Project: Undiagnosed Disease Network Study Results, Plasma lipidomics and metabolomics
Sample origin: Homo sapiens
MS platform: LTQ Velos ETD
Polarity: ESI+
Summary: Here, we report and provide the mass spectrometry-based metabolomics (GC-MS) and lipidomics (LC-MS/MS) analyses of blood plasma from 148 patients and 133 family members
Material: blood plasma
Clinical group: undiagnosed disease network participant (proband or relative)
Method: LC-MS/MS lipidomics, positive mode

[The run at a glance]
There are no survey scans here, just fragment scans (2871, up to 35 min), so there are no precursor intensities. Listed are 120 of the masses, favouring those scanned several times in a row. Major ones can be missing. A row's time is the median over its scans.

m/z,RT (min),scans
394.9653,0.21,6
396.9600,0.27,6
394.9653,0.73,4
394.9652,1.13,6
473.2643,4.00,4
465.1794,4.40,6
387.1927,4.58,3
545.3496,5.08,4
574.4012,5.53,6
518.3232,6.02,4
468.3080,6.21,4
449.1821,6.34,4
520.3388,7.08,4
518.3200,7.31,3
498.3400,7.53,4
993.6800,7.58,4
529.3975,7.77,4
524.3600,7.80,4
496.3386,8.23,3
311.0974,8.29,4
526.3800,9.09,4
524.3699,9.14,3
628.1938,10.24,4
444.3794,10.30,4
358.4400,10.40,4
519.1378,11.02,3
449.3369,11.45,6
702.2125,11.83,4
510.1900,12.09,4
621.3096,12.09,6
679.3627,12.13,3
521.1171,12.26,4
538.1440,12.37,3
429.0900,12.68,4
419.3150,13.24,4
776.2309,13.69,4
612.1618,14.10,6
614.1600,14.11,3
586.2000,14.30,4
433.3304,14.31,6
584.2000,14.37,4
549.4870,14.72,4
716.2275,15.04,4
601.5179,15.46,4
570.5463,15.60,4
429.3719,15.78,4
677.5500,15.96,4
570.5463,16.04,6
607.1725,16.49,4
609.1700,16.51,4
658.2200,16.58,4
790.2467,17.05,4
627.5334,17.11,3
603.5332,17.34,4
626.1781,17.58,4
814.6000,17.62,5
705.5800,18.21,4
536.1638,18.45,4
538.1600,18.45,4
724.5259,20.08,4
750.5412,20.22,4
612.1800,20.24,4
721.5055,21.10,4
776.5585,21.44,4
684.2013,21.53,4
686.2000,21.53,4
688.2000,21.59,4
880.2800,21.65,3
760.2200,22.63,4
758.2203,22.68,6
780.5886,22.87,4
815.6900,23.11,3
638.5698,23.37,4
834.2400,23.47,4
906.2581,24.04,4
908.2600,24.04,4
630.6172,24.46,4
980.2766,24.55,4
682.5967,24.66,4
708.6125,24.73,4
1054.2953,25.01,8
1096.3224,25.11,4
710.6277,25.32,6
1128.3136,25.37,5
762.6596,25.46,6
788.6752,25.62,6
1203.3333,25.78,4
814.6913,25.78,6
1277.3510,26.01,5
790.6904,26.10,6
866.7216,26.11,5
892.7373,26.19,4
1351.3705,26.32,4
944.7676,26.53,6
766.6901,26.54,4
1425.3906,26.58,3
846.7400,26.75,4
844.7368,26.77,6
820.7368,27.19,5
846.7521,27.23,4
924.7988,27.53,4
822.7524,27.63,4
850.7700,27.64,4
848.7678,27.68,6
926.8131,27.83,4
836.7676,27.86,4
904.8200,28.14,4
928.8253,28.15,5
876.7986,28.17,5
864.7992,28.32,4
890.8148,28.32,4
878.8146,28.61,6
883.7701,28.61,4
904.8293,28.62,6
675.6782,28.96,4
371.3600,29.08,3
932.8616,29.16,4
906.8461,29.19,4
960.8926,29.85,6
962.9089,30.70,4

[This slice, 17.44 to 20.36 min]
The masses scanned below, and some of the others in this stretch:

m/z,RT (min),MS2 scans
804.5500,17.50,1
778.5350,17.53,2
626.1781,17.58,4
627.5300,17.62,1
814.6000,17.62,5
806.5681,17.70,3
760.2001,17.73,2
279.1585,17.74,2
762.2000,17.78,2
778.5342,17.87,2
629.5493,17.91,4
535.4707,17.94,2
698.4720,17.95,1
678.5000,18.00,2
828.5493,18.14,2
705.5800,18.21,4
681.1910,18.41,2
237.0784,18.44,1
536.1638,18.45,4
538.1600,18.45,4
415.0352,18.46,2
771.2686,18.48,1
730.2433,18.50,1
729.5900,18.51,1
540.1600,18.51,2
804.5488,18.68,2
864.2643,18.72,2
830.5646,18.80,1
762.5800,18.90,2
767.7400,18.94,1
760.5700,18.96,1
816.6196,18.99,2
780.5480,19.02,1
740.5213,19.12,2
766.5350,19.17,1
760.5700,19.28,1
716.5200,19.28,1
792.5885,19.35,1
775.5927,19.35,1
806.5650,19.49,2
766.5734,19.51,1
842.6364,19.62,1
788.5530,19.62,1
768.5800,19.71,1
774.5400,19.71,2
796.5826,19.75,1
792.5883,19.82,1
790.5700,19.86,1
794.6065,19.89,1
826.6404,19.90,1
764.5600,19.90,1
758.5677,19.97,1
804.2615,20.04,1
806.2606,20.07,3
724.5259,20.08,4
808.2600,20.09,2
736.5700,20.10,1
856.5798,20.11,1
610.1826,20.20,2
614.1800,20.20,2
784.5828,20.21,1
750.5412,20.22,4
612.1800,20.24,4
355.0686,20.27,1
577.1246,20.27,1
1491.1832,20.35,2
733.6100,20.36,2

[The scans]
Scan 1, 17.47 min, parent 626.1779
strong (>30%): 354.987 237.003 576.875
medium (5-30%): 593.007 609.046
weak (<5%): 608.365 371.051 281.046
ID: Reads as siloxane background ion. This scan alone may not settle the call.

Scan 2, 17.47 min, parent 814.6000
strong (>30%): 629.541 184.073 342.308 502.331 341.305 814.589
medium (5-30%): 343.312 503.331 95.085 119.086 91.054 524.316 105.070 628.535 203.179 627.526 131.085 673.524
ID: By mass alone: 131.085 C10H11+, 119.086 C9H11+, 105.070 C8H9+, 95.085 C7H11+, 91.054 C7H7+.

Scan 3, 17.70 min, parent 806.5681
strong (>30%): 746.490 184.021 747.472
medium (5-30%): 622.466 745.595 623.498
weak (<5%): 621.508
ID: Tentative composition C46H81NO8P+. This scan alone may not settle the call.

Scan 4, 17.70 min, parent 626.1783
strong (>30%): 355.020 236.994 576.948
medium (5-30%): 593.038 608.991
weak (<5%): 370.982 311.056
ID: Reads as siloxane background ion. This scan alone may not settle the call.

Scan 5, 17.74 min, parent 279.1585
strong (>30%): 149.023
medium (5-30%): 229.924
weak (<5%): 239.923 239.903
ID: Likely formula C16H22O4 ([M+H]+, ion C16H23O4+). Likely class: Benzene and substituted derivatives.
Fragment ions: m/z 149.023 C8H5O3+

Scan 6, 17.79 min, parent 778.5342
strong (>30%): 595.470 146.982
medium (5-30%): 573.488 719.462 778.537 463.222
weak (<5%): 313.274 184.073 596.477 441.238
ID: Tentative composition C42H78NNaO8P+. Likely class: Glycerophospholipids.
Fragment ions: m/z 146.982 C2H5NaO4P+; m/z 463.222 C23H37NaO6P+; m/z 573.488 C37H65O4+; m/z 719.462 C39H69NaO8P+ loss of C3H9N; m/z 778.537 precursor

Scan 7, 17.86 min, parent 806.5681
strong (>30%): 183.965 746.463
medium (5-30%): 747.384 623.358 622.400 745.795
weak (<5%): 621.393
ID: Tentative composition C46H81NO8P+.

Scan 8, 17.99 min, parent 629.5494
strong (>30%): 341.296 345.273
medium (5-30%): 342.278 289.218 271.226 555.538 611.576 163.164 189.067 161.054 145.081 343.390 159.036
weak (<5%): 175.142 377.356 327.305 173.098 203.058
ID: Tentative composition C41H73O4+. Much of the strong signal is not assigned to this ion.

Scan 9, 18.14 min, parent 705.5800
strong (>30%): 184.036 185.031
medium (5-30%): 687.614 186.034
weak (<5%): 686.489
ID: Tentative composition C40H82O7P+. This scan alone may not settle the call.

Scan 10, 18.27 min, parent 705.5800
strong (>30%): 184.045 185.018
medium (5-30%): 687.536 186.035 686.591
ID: Tentative composition C40H82O7P+. This scan alone may not settle the call.

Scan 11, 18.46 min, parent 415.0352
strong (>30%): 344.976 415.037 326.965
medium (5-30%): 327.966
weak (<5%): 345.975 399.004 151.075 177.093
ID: Reads as inorganic or metal-containing ion.

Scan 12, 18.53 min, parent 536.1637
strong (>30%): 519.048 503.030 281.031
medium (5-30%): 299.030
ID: Reads as siloxane background ion. This scan alone may not settle the call.

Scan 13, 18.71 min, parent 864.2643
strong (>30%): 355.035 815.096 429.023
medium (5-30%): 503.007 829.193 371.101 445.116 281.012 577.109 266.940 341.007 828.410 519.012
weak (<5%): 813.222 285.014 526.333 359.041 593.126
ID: Reads as siloxane background ion. This scan alone may not settle the call.

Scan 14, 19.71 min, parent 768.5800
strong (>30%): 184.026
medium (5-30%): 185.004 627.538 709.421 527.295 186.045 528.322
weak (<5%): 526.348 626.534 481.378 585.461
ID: Tentative composition C44H81NO7P+. What was isolated is the M+2 isotope of that ion.

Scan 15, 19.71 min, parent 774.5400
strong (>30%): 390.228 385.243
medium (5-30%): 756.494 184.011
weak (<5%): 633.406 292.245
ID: The ion is C45H77NO7P+. This scan alone may not settle the call.

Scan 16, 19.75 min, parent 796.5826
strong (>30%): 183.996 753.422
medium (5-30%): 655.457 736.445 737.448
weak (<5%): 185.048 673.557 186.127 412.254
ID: Tentative composition C45H83NO8P+. This scan alone may not settle the call.

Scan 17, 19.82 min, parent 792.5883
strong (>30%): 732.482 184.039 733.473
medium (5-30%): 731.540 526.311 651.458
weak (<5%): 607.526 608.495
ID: The ion is C46H83NO7P+. Much of the strong signal is not assigned to this ion.

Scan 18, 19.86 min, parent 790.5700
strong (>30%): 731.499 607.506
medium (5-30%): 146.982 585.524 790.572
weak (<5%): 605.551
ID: Likely formula C44H82NO7P ([M+Na]+, ion C44H82NNaO7P+). Likely class: Glycerophospholipids.
Fragment ions: m/z 146.982 C2H5NaO4P+; m/z 585.524 C39H69O3+; m/z 731.499 C41H73NaO7P+ loss of C3H9N; m/z 790.572 precursor

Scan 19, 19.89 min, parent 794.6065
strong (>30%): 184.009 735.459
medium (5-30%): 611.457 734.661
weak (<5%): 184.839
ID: Tentative composition C46H85NO7P+. This scan alone may not settle the call.

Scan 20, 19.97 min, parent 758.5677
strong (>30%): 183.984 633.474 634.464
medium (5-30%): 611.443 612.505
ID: Tentative composition C42H81NO8P+. This scan alone may not settle the call. Much of the strong signal is not assigned to this ion.

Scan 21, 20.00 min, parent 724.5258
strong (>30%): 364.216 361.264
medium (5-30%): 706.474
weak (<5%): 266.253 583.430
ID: The ion is C41H75NO7P+. This scan alone may not settle the call.
Fragment ions: m/z 364.216 C21H33O3P+•

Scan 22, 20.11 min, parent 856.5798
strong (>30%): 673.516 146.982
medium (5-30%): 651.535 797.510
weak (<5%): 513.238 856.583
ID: Tentatively the lipid PC 40:6 (C48H84NO8P, [M+Na]+).
Fragment ions: m/z 146.982 C2H5NaO4P+; m/z 651.535 C43H71O4+; m/z 797.510 C45H75NaO8P+ loss of C3H9N; m/z 856.583 precursor

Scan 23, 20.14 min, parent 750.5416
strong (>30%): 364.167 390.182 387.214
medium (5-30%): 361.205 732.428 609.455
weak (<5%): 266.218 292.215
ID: The ion is C43H77NO7P+. Likely class: Glycerophospholipids. This scan alone may not settle the call.
Fragment ions: m/z 361.205 C24H27NO2+•; m/z 364.167 C19H27NO4P+; m/z 390.182 C21H29NO4P+

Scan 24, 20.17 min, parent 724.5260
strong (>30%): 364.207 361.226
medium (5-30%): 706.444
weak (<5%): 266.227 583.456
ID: Tentative composition C41H75NO7P+.

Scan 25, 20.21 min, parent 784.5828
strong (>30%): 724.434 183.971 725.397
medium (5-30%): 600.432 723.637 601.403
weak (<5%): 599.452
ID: Tentative composition C44H83NO8P+. Much of the strong signal is not assigned to this ion.

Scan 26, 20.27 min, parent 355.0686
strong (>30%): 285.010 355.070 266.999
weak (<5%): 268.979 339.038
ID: Reads as siloxane background ion.

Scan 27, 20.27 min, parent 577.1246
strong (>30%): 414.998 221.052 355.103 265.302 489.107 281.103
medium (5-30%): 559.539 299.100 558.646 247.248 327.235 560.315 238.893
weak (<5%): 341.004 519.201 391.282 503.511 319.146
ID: Reads as siloxane background ion. This scan alone may not settle the call.

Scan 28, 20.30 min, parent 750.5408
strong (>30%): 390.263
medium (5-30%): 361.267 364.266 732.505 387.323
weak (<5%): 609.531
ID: Tentative composition C43H77NO7P+. This scan alone may not settle the call.
Fragment ions: m/z 390.263 C23H36NO4+

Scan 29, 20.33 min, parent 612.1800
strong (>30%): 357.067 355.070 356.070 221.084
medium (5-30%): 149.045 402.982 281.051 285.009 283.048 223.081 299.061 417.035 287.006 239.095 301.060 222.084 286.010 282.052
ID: By mass alone: 149.045 C5H9O5+.

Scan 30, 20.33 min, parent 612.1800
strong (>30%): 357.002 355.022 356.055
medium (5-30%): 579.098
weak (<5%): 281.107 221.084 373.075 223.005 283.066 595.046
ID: Reads as siloxane background ion. This scan alone may not settle the call.

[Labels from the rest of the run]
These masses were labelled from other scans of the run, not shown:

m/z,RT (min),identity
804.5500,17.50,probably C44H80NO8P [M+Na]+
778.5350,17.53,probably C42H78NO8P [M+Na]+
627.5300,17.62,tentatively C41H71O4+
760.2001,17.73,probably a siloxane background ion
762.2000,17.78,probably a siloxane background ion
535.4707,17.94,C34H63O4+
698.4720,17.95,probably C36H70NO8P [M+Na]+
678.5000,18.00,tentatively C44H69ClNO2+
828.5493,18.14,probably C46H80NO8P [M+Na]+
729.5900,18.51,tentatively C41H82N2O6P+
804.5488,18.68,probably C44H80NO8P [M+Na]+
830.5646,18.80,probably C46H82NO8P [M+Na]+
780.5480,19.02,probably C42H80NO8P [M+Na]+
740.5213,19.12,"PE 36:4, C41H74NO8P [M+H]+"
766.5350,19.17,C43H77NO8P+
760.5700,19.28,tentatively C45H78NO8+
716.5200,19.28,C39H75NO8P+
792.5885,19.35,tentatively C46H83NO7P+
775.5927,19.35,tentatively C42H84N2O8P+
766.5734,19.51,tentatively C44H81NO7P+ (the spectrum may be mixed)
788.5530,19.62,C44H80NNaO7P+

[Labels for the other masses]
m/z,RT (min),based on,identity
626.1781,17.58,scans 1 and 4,probably a siloxane background ion
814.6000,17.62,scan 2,unlabelled
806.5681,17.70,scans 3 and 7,tentatively C46H81NO8P+
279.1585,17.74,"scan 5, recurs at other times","probably C16H22O4 [M+H]+ (perhaps background, or a peak's tail)"
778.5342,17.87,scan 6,tentatively C42H78NNaO8P+
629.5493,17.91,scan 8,tentatively C41H73O4+ (the spectrum may be mixed)
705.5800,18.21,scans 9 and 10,tentatively C40H82O7P+
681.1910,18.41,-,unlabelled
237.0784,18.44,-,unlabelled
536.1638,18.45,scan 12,probably a siloxane background ion
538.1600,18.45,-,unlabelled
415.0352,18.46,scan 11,probably an inorganic or metal-containing ion
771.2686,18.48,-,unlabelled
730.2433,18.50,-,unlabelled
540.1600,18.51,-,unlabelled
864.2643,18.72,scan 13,probably a siloxane background ion
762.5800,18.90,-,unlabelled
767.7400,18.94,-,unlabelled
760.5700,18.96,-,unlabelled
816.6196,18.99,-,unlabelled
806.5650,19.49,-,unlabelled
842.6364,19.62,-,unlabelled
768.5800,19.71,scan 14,perhaps an isotope peak of C44H81NO7P+
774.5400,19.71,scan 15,probably C45H77NO7P+
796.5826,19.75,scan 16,tentatively C45H83NO8P+
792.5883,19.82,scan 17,probably C46H83NO7P+ (the spectrum may be mixed)
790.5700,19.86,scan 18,probably C44H82NO7P [M+Na]+
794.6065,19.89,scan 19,tentatively C46H85NO7P+
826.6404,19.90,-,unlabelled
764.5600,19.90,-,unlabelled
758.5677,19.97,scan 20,tentatively C42H81NO8P+ (the spectrum may be mixed)
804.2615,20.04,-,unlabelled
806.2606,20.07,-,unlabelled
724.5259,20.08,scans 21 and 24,probably C41H75NO7P+
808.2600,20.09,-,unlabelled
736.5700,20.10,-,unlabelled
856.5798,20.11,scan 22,"tentatively PC 40:6, C48H84NO8P [M+Na]+"
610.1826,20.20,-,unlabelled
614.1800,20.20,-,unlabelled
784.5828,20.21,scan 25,tentatively C44H83NO8P+ (the spectrum may be mixed)
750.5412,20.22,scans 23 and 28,probably C43H77NO7P+
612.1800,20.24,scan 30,probably a siloxane background ion
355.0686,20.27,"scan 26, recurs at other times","probably a siloxane background ion (perhaps background, or a peak's tail)"
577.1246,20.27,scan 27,probably a siloxane background ion
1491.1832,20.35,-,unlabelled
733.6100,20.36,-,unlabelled